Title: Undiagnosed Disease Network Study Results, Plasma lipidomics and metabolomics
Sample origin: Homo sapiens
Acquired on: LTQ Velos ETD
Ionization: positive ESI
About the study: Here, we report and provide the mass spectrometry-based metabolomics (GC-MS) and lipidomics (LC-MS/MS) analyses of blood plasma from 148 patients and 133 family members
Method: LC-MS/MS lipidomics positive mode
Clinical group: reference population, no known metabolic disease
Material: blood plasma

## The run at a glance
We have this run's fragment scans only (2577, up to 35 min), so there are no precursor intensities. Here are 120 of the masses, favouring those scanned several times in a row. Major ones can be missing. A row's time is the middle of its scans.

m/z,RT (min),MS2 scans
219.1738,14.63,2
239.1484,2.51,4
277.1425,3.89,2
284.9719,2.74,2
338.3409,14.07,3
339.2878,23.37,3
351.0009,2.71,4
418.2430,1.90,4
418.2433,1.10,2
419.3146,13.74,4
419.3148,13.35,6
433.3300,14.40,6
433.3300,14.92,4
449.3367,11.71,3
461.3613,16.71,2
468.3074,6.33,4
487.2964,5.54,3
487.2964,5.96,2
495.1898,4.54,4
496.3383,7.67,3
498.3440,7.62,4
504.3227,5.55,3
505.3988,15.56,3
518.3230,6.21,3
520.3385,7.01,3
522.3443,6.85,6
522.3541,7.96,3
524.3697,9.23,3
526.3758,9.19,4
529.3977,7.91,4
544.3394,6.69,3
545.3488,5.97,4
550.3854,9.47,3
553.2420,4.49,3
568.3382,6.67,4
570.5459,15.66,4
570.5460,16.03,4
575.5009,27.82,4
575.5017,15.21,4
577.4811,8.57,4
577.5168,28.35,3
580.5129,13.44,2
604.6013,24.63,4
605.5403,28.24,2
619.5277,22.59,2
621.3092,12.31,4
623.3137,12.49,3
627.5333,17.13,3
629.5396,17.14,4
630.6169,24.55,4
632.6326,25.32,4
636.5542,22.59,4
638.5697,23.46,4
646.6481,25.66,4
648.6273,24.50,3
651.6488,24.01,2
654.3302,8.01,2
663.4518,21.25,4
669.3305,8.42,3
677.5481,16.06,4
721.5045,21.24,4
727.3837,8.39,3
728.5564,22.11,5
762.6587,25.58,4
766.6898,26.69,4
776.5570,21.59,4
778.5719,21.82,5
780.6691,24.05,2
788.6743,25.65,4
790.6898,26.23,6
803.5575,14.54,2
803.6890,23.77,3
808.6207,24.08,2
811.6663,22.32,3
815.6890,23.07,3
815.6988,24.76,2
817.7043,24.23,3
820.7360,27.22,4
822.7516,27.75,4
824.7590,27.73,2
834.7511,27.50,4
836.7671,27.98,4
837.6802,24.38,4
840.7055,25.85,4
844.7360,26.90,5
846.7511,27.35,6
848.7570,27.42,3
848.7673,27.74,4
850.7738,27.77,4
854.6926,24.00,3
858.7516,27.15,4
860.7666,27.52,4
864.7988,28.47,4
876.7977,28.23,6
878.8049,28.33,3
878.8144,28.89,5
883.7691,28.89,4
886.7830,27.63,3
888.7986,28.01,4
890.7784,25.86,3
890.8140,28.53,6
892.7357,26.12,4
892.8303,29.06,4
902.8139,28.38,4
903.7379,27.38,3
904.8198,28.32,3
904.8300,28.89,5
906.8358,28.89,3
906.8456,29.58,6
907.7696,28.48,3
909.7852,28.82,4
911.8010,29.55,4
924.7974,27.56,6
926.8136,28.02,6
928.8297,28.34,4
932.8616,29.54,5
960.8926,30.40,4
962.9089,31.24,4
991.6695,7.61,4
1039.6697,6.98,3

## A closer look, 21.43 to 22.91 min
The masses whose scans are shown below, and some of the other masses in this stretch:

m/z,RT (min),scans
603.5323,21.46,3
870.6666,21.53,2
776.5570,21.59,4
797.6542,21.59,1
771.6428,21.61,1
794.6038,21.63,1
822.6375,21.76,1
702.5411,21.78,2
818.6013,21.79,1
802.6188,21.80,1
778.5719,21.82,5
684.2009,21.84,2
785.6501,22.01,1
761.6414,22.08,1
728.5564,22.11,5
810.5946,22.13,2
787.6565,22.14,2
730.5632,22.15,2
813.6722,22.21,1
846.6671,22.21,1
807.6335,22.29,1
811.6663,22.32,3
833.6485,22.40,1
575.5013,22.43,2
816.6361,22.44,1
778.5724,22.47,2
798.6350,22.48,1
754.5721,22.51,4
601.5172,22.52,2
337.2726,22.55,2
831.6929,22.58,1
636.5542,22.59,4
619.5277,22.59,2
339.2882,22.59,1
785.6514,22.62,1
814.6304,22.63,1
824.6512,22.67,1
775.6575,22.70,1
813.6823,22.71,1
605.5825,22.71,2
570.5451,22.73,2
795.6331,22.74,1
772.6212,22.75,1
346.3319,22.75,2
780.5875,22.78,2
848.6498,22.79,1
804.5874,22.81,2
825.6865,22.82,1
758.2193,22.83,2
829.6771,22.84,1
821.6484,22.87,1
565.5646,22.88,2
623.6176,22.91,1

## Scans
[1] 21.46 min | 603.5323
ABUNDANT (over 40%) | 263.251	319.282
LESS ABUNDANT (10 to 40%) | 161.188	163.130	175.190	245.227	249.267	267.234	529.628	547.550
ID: Ion formula probably C39H71O4+.

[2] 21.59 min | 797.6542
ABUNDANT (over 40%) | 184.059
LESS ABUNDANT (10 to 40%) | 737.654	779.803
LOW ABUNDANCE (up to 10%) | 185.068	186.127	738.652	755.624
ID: Ion formula probably C46H90N2O6P+. A better scan would help confirm this.

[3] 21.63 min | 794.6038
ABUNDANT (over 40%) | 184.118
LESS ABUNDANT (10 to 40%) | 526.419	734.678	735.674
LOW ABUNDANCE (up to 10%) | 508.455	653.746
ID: Ion formula probably C46H85NO7P+. A better scan would help confirm this. Much of the strong signal is not assigned to this ion.

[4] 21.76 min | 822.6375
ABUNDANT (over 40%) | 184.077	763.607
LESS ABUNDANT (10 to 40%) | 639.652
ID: Ion formula probably C48H89NO7P+. A better scan would help confirm this.

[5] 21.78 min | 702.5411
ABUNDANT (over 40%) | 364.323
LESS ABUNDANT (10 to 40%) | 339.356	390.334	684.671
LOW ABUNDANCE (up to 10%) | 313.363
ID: Composition C39H77NO7P+; not identified further. Confidence 0.97. Class: Glycerophospholipids. A better scan would help confirm this.

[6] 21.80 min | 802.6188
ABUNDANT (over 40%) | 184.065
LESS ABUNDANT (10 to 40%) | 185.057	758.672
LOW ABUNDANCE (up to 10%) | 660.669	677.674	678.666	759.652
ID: Ion formula probably C45H87NO8P+. The selected precursor is its M+2 isotope peak. Confidence 0.61.

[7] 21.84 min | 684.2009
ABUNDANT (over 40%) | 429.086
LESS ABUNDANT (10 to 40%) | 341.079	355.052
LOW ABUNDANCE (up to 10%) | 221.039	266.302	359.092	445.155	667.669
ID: Reads as siloxane background ion. A better scan would help confirm this. Confidence 0.93.

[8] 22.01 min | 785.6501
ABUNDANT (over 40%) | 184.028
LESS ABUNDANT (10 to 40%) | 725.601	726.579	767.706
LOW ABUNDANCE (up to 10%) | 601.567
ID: A weak lead: SM 40:2;O2, C45H89N2O6P, [M+H]+. A better scan would help confirm this. Confidence 0.55.
Fragment ions: 184.028 C8H9O3P+•; 726.579 C42H81NO6P+ (loss of C3H9N)

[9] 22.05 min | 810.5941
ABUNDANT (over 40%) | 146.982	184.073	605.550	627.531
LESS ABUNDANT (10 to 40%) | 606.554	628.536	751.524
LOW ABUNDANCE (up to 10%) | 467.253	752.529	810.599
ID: Ion formula probably C44H86NNaO8P+. A better scan would help confirm this. Confidence 0.85.
Fragment ions: 146.982 C2H5NaO4P+; 467.253 C23H41NaO6P+; 605.550 C39H73O4+; 751.524 C41H77NaO8P+ (loss of C3H9N); 810.599 C44H86NNaO8P+ precursor

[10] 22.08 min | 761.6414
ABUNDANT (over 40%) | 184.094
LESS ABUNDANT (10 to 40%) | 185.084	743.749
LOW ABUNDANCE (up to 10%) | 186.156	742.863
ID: Ion formula probably C43H88N2O6P+. The selected precursor is its M+2 isotope peak.

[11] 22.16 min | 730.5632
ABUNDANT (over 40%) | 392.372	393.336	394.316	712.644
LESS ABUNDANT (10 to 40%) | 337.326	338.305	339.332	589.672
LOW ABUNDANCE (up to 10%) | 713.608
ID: Ion formula probably C41H79NO7P+. The selected precursor is its M+2 isotope peak.

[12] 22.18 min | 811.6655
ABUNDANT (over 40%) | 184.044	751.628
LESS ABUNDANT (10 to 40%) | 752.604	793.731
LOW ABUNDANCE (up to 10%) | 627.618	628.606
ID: Likely the lipid SM 42:3;O2 (C47H91N2O6P, [M+H]+). A better scan would help confirm this. Confidence 0.88.
Fragment ions: 752.604 C45H85O6P+•

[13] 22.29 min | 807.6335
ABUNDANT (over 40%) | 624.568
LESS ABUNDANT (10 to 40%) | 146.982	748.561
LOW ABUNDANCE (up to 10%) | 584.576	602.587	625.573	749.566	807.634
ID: A weak lead: SM 40:2;O2, C45H89N2O6P, [M+Na]+. Confidence 0.51.
Fragment ions: 146.982 C2H5NaO4P+; 748.561 C42H80NNaO6P+ (loss of C3H9N); 807.634 C45H89N2NaO6P+ precursor

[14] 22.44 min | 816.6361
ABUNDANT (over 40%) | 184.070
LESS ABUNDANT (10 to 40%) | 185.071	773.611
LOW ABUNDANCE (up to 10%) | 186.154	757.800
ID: Ion formula probably C46H89NO8P+. The selected precursor is its M+2 isotope peak.

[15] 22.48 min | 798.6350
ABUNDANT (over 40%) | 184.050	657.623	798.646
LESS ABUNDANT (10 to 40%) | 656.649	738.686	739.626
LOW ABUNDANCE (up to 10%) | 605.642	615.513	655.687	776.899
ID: Ion formula probably C46H89NO7P+. A better scan would help confirm this. Confidence 0.79.

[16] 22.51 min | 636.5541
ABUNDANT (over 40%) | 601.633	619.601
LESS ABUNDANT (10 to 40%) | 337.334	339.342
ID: Ion formula probably C39H74NO5+. A better scan would help confirm this. Much of the strong signal is not assigned to this ion.

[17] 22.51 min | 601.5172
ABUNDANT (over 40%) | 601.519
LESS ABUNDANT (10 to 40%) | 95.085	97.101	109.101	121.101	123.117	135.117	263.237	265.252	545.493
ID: Ion formula probably C39H69O4+. Confidence 0.85.
Fragment ions: 95.085 C7H11+; 97.101 C7H13+; 109.101 C8H13+; 121.101 C9H13+; 123.117 C9H15+; 135.117 C10H15+; 263.237 C18H31O+; 265.252 C18H33O+; 545.493 C36H65O3+ (loss of C3H4O); 601.519 C39H69O4+ precursor

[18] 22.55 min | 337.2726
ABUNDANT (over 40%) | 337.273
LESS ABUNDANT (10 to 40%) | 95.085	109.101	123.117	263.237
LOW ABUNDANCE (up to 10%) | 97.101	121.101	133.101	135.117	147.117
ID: Composition C21H37O3+; not identified further. Confidence 1.00.
Fragment ions: 95.085 C7H11+; 97.101 C7H13+; 109.101 C8H13+; 121.101 C9H13+; 123.117 C9H15+; 133.101 C10H13+; 135.117 C10H15+; 147.117 C11H15+; 263.237 C18H31O+ (loss of C3H6O2); 337.273 C21H37O3+ precursor

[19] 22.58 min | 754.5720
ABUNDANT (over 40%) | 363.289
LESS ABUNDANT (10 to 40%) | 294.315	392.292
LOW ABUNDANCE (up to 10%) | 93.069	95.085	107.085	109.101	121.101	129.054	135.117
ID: Composition C43H81NO7P+; not identified further. Confidence 1.00. Class: Glycerophospholipids.
Fragment ions: 93.069 C7H9+; 95.085 C7H11+; 107.085 C8H11+; 109.101 C8H13+; 121.101 C9H13+; 129.054 C6H9O3+; 135.117 C10H15+; 294.315 C20H40N+; 363.289 C23H39O3+; 392.292 C20H43NO4P+

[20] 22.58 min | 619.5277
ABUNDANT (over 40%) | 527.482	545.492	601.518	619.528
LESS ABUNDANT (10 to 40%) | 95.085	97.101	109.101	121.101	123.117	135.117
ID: C39H71O5+; most likely C39H70O5 as [M+H]+. No structure assigned. Confidence 0.85.
Fragment ions: 95.085 C7H11+; 97.101 C7H13+; 109.101 C8H13+; 121.101 C9H13+; 123.117 C9H15+; 135.117 C10H15+; 527.482 C36H63O2+ (loss of C3H8O3); 545.492 C36H65O3+ (loss of C3H6O2); 601.518 C39H69O4+ (loss of H2O); 619.528 C39H71O5+ precursor

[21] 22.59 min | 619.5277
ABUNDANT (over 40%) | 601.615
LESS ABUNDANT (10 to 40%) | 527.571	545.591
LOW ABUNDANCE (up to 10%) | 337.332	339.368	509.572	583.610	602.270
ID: Reads as inorganic or metal-containing ion. Confidence 0.80.

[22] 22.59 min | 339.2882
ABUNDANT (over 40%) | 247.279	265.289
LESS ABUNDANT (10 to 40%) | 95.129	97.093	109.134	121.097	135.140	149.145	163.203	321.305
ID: Ion formula probably C21H39O3+.

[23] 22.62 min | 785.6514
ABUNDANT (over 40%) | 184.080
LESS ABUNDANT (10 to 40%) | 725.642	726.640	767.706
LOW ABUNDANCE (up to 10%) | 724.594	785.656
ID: Ion formula probably C45H90N2O6P+.

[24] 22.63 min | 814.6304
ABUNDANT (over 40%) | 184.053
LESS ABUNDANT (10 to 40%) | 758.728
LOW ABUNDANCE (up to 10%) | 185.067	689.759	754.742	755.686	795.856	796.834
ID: Ion formula probably C46H89NO8P+. A better scan would help confirm this.

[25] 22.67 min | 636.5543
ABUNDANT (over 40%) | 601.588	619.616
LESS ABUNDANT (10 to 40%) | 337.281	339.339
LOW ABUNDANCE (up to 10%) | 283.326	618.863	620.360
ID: Comes out with scan 20, and the two masses fit one molecule, C39H70O5, as [M+H]+ there and [M+NH4]+ here. That would make the ion C39H74NO5+.

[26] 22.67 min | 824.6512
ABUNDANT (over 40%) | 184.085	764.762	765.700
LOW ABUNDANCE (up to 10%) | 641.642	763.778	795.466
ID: Ion formula probably C48H91NO7P+. A better scan would help confirm this. Much of the strong signal is not assigned to this ion.

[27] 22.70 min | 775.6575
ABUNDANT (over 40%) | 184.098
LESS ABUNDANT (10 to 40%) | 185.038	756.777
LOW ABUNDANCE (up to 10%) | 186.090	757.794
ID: A weak lead: PE-Cer 42:1;O2, C44H89N2O6P, [M+H]+. The selected precursor is its M+2 isotope peak. Confidence 0.70.

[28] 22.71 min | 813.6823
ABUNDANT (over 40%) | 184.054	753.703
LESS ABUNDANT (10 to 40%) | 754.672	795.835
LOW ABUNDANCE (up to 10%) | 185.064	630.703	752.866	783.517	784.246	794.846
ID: Ion formula probably C47H94N2O6P+. A better scan would help confirm this. Much of the strong signal is not assigned to this ion.

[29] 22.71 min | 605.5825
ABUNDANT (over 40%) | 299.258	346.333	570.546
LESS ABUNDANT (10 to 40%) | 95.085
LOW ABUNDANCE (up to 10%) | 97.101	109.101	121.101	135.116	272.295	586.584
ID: Losses from the precursor: H2O + NH3 to 570.546. By mass alone: 135.116 C10H15+, 121.101 C9H13+, 109.101 C8H13+, 97.101 C7H13+, 95.085 C7H11+.

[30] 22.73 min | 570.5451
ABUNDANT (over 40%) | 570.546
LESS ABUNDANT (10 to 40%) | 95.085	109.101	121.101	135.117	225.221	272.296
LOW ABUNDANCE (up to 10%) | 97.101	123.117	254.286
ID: Ion formula probably C35H72NO4+. A better scan would help confirm this. Confidence 0.73.
Fragment ions: 95.085 C7H11+; 97.101 C7H13+; 109.101 C8H13+; 121.101 C9H13+; 123.117 C9H15+; 135.117 C10H15+; 225.221 C15H29O+; 570.546 C35H72NO4+ precursor

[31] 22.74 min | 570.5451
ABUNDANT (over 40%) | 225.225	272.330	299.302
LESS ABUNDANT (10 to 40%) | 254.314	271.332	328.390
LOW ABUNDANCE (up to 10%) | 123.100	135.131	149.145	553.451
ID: Ion formula probably C35H72NO4+. A better scan would help confirm this.

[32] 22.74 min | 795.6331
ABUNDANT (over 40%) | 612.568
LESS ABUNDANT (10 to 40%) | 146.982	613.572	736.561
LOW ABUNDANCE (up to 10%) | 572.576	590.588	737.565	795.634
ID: C44H89N2NaO6P+; most likely C44H89N2O6P as [M+Na]+. No structure assigned. Confidence 0.78. Class: Sphingolipids.
Fragment ions: 146.982 C2H5NaO4P+; 736.561 C41H80NNaO6P+ (loss of C3H9N); 795.634 C44H89N2NaO6P+ precursor

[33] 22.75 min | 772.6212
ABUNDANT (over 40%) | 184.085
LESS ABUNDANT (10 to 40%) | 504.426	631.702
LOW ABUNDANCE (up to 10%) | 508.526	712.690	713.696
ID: Ion formula probably C44H87NO7P+. Confidence 0.79. Class: Glycerophospholipids. A better scan would help confirm this.

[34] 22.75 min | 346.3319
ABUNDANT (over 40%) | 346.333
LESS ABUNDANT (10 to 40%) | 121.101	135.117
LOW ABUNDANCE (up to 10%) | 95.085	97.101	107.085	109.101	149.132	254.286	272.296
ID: By mass alone: 135.117 C10H15+, 121.101 C9H13+, 109.101 C8H13+, 107.085 C8H11+, 97.101 C7H13+, 95.085 C7H11+.

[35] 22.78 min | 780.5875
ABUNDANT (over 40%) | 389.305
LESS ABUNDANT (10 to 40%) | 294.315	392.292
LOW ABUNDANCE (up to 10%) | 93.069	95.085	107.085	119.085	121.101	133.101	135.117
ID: Composition C45H83NO7P+; not identified further. Confidence 1.00. Class: Glycerophospholipids.
Fragment ions: 93.069 C7H9+; 95.085 C7H11+; 121.101 C9H13+; 294.315 C20H40N+; 389.305 C25H41O3+; 392.292 C20H43NO4P+

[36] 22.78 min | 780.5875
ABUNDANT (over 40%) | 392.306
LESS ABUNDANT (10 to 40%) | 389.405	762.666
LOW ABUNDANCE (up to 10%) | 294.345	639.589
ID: Ion formula probably C45H83NO7P+. Confidence 0.61.

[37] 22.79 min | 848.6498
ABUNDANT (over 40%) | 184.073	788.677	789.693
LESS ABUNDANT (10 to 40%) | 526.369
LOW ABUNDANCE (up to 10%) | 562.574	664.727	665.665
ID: [M+H]+ of PC O-42:6, C50H90NO7P (rule-based lipid annotation).
Fragment ions: 184.073 C5H15NO4P+

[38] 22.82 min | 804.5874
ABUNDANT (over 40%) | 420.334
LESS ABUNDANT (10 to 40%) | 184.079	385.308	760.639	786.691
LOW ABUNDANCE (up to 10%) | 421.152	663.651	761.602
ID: Composition C47H83NO7P+; not identified further. Confidence 0.97. Class: Glycerophospholipids. A better scan would help confirm this.
Fragment ions: 385.308 C26H41O2+

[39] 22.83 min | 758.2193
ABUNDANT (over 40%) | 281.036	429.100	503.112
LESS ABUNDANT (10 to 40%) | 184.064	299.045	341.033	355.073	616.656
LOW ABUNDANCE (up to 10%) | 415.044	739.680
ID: Reads as siloxane background ion. A better scan would help confirm this. Confidence 0.93.

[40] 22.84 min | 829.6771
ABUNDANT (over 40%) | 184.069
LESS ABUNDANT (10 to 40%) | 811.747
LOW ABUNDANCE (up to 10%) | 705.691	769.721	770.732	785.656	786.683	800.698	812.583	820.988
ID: Ion formula probably C47H94N2O7P+.

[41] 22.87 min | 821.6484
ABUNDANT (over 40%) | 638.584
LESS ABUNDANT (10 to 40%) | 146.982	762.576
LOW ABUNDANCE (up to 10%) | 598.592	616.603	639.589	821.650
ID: C46H91N2NaO6P+; most likely C46H91N2O6P as [M+Na]+. No structure assigned. Confidence 0.99.
Fragment ions: 146.982 C2H5NaO4P+; 762.576 C43H82NNaO6P+ (loss of C3H9N); 821.650 C46H91N2NaO6P+ precursor

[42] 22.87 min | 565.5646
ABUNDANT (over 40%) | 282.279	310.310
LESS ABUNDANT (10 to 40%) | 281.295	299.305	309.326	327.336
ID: [M+H]+ of C36H72N2O2; probably N-[2-(hexadecanoylamino)ethyl]octadecanamide, CCCCCCCCCCCCCCCCCC(=O)NCCNC(=O)CCCCCCCCCCCCCCC or a near isomer. Confidence 0.73. Class: Fatty Acyls.
Fragment ions: 281.295 C18H37N2+; 282.279 C18H36NO+; 299.305 C18H39N2O+; 309.326 C20H41N2+; 310.310 C20H40NO+; 327.336 C20H43N2O+

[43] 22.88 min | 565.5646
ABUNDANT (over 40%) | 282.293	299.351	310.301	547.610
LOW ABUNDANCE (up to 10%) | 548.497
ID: Ion formula probably C36H73N2O2+. A better scan would help confirm this. Much of the strong signal is not assigned to this ion.

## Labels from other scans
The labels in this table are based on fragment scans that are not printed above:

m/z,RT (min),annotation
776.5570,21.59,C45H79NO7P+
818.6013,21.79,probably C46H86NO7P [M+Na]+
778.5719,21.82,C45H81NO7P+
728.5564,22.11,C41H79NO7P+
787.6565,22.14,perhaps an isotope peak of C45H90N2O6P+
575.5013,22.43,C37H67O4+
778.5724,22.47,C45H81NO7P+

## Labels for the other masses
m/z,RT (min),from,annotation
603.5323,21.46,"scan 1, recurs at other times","tentatively C39H71O4+ (perhaps background, or a peak's tail)"
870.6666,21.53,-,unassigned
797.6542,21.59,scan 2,tentatively C46H90N2O6P+
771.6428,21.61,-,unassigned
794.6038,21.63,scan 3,tentatively C46H85NO7P+ (the spectrum may be mixed)
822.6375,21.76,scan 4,tentatively C48H89NO7P+
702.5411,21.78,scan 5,probably C39H77NO7P+
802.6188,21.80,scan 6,perhaps an isotope peak of C45H87NO8P+
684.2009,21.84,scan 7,probably a siloxane background ion
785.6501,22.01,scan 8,"tentatively SM 40:2;O2, C45H89N2O6P [M+H]+"
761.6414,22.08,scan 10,perhaps an isotope peak of C43H88N2O6P+
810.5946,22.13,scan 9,tentatively C44H86NNaO8P+
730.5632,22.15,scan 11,perhaps an isotope peak of C41H79NO7P+
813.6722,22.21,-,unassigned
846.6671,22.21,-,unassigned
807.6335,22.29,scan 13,"tentatively SM 40:2;O2, C45H89N2O6P [M+Na]+"
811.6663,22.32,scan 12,"likely SM 42:3;O2, C47H91N2O6P [M+H]+"
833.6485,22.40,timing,probably [M+Na]+ of the molecule that gives 811.6663 (likely SM 42:3;O2)
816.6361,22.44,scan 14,perhaps an isotope peak of C46H89NO8P+
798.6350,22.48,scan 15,tentatively C46H89NO7P+
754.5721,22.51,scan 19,C43H81NO7P+
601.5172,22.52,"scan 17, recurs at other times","tentatively C39H69O4+ (perhaps background, or a peak's tail)"
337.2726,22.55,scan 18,C21H37O3+
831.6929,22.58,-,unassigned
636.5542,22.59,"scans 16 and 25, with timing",probably [M+NH4]+ of the molecule that gives 619.5277 (C39H70O5)
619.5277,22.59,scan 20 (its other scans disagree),probably C39H70O5 [M+H]+
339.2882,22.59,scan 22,tentatively C21H39O3+
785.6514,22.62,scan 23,tentatively C45H90N2O6P+
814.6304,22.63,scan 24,tentatively C46H89NO8P+
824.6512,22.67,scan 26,tentatively C48H91NO7P+ (the spectrum may be mixed)
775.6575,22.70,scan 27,perhaps an isotope peak of C44H90N2O6P+
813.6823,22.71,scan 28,tentatively C47H94N2O6P+ (the spectrum may be mixed)
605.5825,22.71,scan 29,unassigned
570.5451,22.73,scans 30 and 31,tentatively C35H72NO4+
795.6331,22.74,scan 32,probably C44H89N2O6P [M+Na]+
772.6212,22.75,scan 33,tentatively C44H87NO7P+
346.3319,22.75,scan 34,unassigned
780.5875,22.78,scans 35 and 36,C45H83NO7P+
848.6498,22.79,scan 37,"PC O-42:6, C50H90NO7P [M+H]+"
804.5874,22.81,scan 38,probably C47H83NO7P+
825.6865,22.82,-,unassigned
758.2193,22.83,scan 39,probably a siloxane background ion
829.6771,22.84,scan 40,tentatively C47H94N2O7P+
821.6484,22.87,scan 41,probably C46H91N2O6P [M+Na]+
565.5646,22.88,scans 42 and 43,"likely N-[2-(hexadecanoylamino)ethyl]octadecanamide or an isomer, C36H72N2O2 [M+H]+, usually a lab contaminant"
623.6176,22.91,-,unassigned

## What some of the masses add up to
- At 22.32 min, 2 masses probably come from one molecule, likely SM 42:3;O2 (C47H91N2O6P): 811.6663 [M+H]+ and 833.6485 [M+Na]+.
- At 22.59 min, 2 masses probably come from one molecule, C39H70O5: 619.5277 [M+H]+ and 636.5542 [M+NH4]+.